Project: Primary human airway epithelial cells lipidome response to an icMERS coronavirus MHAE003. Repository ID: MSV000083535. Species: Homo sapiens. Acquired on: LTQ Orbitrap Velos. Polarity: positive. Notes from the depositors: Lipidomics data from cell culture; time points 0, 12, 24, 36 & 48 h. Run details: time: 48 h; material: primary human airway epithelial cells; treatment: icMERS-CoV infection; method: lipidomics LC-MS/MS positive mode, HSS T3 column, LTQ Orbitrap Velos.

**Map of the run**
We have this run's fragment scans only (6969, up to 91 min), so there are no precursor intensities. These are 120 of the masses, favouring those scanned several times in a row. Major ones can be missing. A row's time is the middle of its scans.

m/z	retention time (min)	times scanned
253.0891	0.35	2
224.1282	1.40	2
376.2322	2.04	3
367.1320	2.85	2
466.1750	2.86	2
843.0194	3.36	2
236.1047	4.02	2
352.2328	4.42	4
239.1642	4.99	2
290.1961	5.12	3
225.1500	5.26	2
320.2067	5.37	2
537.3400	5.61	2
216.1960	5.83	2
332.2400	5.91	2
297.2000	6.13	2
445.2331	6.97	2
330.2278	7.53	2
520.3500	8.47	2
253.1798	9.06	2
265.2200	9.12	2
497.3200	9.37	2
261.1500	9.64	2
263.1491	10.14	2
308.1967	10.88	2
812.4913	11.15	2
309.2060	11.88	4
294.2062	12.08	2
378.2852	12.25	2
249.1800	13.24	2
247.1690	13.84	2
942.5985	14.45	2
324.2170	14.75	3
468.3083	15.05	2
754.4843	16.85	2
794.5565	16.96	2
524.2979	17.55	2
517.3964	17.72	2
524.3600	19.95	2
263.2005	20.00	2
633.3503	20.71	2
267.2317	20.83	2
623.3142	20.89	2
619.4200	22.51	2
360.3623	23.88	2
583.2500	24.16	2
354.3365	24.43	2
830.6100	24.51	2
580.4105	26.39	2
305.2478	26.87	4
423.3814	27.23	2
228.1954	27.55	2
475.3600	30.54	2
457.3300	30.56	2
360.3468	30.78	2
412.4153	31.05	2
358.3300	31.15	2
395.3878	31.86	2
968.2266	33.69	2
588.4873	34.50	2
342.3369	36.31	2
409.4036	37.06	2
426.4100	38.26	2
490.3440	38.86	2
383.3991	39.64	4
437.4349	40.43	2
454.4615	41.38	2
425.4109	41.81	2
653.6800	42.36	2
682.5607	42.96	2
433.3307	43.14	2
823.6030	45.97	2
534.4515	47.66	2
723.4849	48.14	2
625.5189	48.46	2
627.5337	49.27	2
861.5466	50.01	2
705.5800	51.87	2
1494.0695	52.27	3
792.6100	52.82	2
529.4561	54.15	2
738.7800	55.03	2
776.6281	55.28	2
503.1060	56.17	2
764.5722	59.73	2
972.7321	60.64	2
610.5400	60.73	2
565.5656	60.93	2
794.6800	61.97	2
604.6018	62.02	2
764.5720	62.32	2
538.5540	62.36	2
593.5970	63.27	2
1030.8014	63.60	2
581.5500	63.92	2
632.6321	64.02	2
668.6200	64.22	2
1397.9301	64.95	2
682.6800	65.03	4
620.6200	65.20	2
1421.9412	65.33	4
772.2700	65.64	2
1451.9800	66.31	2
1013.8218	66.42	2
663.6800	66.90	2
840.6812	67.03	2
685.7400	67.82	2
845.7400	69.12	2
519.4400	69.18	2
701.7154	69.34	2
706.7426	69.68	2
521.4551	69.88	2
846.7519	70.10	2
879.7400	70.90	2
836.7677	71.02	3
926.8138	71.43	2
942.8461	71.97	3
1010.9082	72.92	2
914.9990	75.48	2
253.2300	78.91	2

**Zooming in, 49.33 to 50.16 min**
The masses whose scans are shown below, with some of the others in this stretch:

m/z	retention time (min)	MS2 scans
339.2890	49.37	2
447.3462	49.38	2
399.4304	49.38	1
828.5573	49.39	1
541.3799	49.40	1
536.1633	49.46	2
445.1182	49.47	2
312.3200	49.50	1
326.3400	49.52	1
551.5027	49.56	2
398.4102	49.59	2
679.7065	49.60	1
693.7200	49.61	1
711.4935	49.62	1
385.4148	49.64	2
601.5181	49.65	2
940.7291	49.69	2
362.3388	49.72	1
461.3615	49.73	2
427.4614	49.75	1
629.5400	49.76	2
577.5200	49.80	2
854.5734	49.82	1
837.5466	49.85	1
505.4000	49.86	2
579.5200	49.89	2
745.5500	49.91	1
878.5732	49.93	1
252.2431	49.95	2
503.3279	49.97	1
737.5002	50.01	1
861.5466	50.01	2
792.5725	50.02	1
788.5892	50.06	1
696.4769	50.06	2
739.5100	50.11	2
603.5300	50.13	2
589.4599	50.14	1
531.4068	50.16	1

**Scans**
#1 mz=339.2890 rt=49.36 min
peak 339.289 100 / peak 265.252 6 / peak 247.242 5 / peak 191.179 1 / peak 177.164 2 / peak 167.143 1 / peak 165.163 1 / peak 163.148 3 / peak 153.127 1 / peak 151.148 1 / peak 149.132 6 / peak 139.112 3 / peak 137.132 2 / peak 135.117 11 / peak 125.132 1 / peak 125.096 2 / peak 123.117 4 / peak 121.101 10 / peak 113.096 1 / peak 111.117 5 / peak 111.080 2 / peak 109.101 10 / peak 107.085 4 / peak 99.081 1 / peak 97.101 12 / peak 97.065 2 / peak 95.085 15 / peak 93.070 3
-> Ion C21H39O3+, likely [M+H-H2O]+ of C21H40O4; structure open.
Fragment ions:
m/z 93.070 C7H9+
m/z 95.085 C7H11+
m/z 97.065 C6H9O+
m/z 97.101 C7H13+
m/z 99.081 C6H11O+
m/z 107.085 C8H11+
m/z 109.101 C8H13+
m/z 111.080 C7H11O+
m/z 111.117 C8H15+
m/z 113.096 C7H13O+
m/z 121.101 C9H13+
m/z 123.117 C9H15+
m/z 125.096 C8H13O+
m/z 125.132 C9H17+
m/z 135.117 C10H15+
m/z 137.132 C10H17+
m/z 139.112 C9H15O+
m/z 149.132 C11H17+
m/z 151.148 C11H19+
m/z 153.127 C10H17O+
m/z 163.148 C12H19+
m/z 165.163 C12H21+
m/z 167.143 C11H19O+
m/z 177.164 C13H21+
m/z 191.179 C14H23+
m/z 247.242 C18H31+ (C3H8O3 lost)
m/z 265.252 C18H33O+ (C3H6O2 lost)
m/z 339.289 C21H39O3+ (precursor)

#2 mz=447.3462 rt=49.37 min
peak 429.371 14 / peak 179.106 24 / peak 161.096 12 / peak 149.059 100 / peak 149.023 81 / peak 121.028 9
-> Tentative composition C28H47O4+.
Fragment ions:
m/z 121.028 C7H5O2+
m/z 149.023 C8H5O3+
m/z 149.059 C9H9O2+
m/z 161.096 C11H13O+
m/z 179.106 C11H15O2+

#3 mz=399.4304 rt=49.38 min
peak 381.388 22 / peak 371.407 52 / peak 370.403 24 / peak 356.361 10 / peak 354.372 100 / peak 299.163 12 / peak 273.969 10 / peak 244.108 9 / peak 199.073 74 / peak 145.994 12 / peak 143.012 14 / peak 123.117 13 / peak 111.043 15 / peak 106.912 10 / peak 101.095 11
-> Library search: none. No confident formula. Precursor loses C2H7N to 354.372. By mass alone: 123.117 C9H15+.

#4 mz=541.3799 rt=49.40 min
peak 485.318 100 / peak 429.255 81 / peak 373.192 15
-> Tentative composition C34H54O3P+.
Fragment ions:
m/z 373.192 C22H30O3P+
m/z 429.255 C26H38O3P+
m/z 485.318 C30H46O3P+ (C4H8 lost)

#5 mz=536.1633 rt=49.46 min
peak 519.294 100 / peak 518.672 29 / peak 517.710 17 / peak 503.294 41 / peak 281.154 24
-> Likely siloxane background ion. A better scan would help confirm this.

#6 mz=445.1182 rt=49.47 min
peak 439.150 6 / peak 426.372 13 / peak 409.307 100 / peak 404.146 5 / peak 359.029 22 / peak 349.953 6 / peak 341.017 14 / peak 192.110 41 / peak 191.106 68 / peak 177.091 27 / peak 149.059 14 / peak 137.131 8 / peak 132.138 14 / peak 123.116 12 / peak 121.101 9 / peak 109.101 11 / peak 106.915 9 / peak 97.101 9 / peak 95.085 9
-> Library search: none. No confident formula. By mass alone: 132.138 C7H18NO+, 123.116 C9H15+, 121.101 C9H13+, 109.101 C8H13+, 97.101 C7H13+, 95.085 C7H11+.

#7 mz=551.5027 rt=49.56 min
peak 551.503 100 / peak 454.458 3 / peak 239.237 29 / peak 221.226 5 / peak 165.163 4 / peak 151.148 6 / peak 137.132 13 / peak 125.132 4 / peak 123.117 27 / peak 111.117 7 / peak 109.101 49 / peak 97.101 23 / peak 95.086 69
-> The ion is C35H67O4+. Class: Glycerolipids.
Fragment ions:
m/z 95.086 C7H11+
m/z 97.101 C7H13+
m/z 109.101 C8H13+
m/z 111.117 C8H15+
m/z 123.117 C9H15+
m/z 125.132 C9H17+
m/z 137.132 C10H17+
m/z 151.148 C11H19+
m/z 165.163 C12H21+
m/z 221.226 C16H29+
m/z 239.237 C16H31O+
m/z 551.503 C35H67O4+ (precursor)

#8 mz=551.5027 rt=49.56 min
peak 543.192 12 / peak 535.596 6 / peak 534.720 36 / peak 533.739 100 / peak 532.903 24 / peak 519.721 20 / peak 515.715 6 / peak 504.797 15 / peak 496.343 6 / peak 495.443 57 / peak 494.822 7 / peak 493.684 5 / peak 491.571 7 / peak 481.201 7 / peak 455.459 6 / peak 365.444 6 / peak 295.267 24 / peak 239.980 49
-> The ion is C35H67O4+. A better scan would help confirm this.

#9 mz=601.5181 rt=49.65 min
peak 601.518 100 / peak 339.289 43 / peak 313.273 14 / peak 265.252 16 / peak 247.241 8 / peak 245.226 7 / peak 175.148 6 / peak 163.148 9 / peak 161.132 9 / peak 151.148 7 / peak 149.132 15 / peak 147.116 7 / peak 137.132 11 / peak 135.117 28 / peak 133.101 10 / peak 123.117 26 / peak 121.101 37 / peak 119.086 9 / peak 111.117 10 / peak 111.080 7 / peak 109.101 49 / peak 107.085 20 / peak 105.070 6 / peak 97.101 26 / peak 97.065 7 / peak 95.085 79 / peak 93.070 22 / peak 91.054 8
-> Ion C39H69O4+, likely [M+H-H2O]+ of C39H70O5; structure open.
Fragment ions:
m/z 91.054 C7H7+
m/z 93.070 C7H9+
m/z 95.085 C7H11+
m/z 97.065 C6H9O+
m/z 97.101 C7H13+
m/z 105.070 C8H9+
m/z 107.085 C8H11+
m/z 109.101 C8H13+
m/z 111.080 C7H11O+
m/z 111.117 C8H15+
m/z 119.086 C9H11+
m/z 121.101 C9H13+
m/z 123.117 C9H15+
m/z 133.101 C10H13+
m/z 135.117 C10H15+
m/z 137.132 C10H17+
m/z 147.116 C11H15+
m/z 149.132 C11H17+
m/z 151.148 C11H19+
m/z 161.132 C12H17+
m/z 163.148 C12H19+
m/z 175.148 C13H19+
m/z 245.226 C18H29+
m/z 247.241 C18H31+
m/z 265.252 C18H33O+
m/z 313.273 C19H37O3+
m/z 339.289 C21H39O3+
m/z 601.518 C39H69O4+ (precursor)

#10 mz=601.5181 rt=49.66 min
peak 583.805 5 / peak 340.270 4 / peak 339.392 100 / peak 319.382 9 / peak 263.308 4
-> Tentative composition C39H69O4+. A better scan would help confirm this. Much of the strong signal is not assigned to this ion.

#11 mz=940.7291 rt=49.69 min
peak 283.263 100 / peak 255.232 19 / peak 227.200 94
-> [M+NH4]+ of C50H98O14; a weak lead is CCCCCCCCCCCCCCCC(=O)OCCOCCOCCOCCOCCOCCOCCOCCOCCOCCOCCOC(=O)CCCCCCCCCCC or something close to it. Class: Glycerolipids.
Fragment ions:
m/z 227.200 C14H27O2+
m/z 255.232 C16H31O2+
m/z 283.263 C18H35O2+

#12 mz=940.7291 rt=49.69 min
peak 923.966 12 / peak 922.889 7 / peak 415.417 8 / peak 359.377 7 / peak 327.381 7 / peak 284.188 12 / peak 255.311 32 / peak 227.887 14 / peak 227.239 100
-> The ion is C50H102NO14+. A better scan would help confirm this.

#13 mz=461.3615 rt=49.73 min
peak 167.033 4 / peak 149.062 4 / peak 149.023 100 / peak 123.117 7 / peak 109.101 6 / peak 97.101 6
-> Ion C29H49O4+, likely [M+H]+ of C29H48O4; structure open. Class: Benzene and substituted derivatives.
Fragment ions:
m/z 97.101 C7H13+
m/z 109.101 C8H13+
m/z 123.117 C9H15+
m/z 149.023 C8H5O3+
m/z 167.033 C8H7O4+
Chance of each structure for C29H48O4 [M+H]+:
1-O-decyl 2-O-undecyl benzene-1,2-dicarboxylate, CCCCCCCCCCCOC(=O)c1ccccc1C(=O)OCCCCCCCCCC 25%
CCCCCCCCCCCCCCOC(=O)c1ccccc1C(=O)OC(C(C)C)C(C)C 4%
2-O-heptan-2-yl 1-O-tetradecyl benzene-1,2-dicarboxylate, CCCCCCCCCCCCCCOC(=O)c1ccccc1C(=O)OC(C)CCCCC 3%
1-O-decyl 2-O-(9-methyldecyl) benzene-1,2-dicarboxylate, CCCCCCCCCCOC(=O)c1ccccc1C(=O)OCCCCCCCCC(C)C 3%
none of these 65%

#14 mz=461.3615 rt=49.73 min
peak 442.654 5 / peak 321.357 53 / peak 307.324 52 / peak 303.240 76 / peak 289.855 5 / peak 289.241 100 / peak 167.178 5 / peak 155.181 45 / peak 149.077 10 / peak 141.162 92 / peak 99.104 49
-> The ion is C29H49O4+. A better scan would help confirm this. Much of the strong signal is not assigned to this ion.

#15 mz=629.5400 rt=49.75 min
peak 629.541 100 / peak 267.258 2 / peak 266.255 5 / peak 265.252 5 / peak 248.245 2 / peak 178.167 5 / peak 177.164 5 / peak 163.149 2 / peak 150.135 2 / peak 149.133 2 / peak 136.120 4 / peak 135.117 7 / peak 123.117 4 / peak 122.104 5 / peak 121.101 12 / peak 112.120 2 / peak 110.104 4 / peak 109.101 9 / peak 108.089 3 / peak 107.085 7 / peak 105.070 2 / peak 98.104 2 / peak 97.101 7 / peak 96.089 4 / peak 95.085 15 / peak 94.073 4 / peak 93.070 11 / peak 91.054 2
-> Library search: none. No confident formula. By mass alone: 163.149 C12H19+, 149.133 C11H17+, 135.117 C10H15+, 123.117 C9H15+, 121.101 C9H13+, 109.101 C8H13+, 107.085 C8H11+, 105.070 C8H9+, 97.101 C7H13+, 95.085 C7H11+, 93.070 C7H9+, 91.054 C7H7+.

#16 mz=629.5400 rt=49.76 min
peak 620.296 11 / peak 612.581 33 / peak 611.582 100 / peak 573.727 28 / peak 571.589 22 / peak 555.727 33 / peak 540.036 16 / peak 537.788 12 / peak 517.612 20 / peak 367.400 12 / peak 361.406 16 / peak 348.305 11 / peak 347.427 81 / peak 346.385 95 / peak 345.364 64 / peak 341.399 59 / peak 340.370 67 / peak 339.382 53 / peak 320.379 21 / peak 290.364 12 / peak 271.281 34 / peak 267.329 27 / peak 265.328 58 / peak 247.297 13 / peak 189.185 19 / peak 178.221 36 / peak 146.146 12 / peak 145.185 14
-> Tentative composition C41H71O4+. The selected precursor is its M+2 isotope peak.

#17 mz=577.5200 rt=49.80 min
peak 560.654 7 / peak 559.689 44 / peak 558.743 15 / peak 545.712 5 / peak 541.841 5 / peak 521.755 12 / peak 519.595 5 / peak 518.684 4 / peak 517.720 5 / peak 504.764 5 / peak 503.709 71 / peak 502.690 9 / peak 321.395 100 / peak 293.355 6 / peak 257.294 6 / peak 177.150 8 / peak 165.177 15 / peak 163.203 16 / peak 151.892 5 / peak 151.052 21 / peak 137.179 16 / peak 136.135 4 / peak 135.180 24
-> The ion is C37H69O4+. A better scan would help confirm this.

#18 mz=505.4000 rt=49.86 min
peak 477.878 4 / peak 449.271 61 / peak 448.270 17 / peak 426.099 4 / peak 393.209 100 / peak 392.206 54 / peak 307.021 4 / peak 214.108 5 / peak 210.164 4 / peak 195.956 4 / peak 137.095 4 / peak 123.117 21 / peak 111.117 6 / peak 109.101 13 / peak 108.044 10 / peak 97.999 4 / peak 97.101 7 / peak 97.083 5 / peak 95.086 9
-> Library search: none. No confident formula. By mass alone: 123.117 C9H15+, 111.117 C8H15+, 109.101 C8H13+, 97.101 C7H13+, 95.086 C7H11+.

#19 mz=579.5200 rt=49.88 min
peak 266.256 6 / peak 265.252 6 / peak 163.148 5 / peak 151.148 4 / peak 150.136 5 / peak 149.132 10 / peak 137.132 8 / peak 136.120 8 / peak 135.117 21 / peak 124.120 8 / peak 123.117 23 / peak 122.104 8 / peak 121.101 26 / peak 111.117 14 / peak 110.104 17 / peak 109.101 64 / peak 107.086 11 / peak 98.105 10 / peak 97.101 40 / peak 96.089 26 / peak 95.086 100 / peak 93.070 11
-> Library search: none. No confident formula. By mass alone: 149.132 C11H17+, 137.132 C10H17+, 135.117 C10H15+, 123.117 C9H15+, 121.101 C9H13+, 111.117 C8H15+, 109.101 C8H13+, 107.086 C8H11+, 97.101 C7H13+, 95.086 C7H11+, 93.070 C7H9+.

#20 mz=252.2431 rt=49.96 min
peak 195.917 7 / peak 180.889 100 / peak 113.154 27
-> The ion is C15H30N3+. A better scan would help confirm this. Much of the strong signal is not assigned to this ion.

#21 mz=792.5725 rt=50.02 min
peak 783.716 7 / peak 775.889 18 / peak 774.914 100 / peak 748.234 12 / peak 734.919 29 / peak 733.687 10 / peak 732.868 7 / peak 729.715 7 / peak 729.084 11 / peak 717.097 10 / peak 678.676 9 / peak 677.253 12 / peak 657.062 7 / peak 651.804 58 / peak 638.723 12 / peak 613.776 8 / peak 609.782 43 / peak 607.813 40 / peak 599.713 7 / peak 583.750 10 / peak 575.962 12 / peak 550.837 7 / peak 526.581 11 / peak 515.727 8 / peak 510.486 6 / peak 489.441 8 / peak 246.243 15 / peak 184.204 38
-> Tentative composition C42H83NO10P+. Much of the strong signal is not assigned to this ion.

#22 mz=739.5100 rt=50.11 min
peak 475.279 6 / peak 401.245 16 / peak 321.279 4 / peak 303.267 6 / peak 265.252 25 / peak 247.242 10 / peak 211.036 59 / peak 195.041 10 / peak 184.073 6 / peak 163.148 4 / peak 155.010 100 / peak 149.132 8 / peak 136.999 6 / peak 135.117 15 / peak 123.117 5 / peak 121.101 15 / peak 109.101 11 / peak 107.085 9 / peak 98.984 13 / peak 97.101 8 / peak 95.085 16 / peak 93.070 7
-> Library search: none. Formula candidates: C38H76O11P+, score 0.31; C43H72NaO8+, score 0.09. By mass alone: 149.132 C11H17+, 135.117 C10H15+, 121.101 C9H13+, 109.101 C8H13+, 107.085 C8H11+, 97.101 C7H13+, 95.085 C7H11+, 93.070 C7H9+.

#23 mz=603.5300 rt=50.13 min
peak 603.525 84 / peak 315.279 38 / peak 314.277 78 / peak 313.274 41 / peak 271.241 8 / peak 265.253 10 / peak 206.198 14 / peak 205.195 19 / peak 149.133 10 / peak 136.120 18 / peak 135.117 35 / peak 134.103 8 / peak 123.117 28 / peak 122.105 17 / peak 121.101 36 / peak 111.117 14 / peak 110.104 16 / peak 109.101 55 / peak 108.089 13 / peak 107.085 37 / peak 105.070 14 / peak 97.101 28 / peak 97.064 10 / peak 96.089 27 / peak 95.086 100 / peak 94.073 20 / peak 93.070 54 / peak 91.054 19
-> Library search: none. No confident formula. By mass alone: 149.133 C11H17+, 135.117 C10H15+, 123.117 C9H15+, 121.101 C9H13+, 111.117 C8H15+, 109.101 C8H13+, 107.085 C8H11+, 105.070 C8H9+, 97.101 C7H13+, 95.086 C7H11+, 93.070 C7H9+, 91.054 C7H7+.

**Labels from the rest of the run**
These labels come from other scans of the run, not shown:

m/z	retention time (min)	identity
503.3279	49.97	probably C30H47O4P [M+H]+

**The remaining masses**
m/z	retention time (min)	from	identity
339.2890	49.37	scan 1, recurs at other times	probably C21H40O4 [M+H-H2O]+ (perhaps background, or a peak's tail)
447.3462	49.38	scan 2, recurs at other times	tentatively C28H47O4+ (perhaps background, or a peak's tail)
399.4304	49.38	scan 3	unassigned
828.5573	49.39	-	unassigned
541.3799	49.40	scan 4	tentatively C34H54O3P+
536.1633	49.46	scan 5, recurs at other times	probably a siloxane background ion (perhaps background, or a peak's tail)
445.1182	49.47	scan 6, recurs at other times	unassigned (perhaps background, or a peak's tail)
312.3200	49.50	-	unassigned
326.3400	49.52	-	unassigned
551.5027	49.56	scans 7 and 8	C35H67O4+
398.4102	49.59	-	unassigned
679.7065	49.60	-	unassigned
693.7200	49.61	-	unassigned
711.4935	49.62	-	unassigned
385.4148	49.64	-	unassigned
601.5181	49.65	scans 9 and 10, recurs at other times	probably C39H70O5 [M+H-H2O]+ (perhaps background, or a peak's tail)
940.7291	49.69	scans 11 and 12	tentatively CCCCCCCCCCCCCCCC(=O)OCCOCCOCCOCCOCCOCCOCCOCCOCCOCCOCCOC(=O)CCCCCCCCCCC or an isomer, C50H98O14 [M+NH4]+, usually a lab contaminant
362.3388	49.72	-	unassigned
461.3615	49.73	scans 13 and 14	probably C29H48O4 [M+H]+
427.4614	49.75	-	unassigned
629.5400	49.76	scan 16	perhaps an isotope peak of C41H71O4+
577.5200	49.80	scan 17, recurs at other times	probably C37H69O4+ (perhaps background, or a peak's tail)
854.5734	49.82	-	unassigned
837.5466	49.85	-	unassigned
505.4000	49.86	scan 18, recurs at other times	unassigned (perhaps background, or a peak's tail)
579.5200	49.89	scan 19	unassigned
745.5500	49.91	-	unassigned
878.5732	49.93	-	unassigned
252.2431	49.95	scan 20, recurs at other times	probably C15H30N3+ (the spectrum may be mixed) (perhaps background, or a peak's tail)
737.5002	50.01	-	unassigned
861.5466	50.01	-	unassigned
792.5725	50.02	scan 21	tentatively C42H83NO10P+ (the spectrum may be mixed)
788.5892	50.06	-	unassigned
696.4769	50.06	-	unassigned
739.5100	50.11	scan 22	unassigned
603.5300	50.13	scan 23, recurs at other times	unassigned (perhaps background, or a peak's tail)
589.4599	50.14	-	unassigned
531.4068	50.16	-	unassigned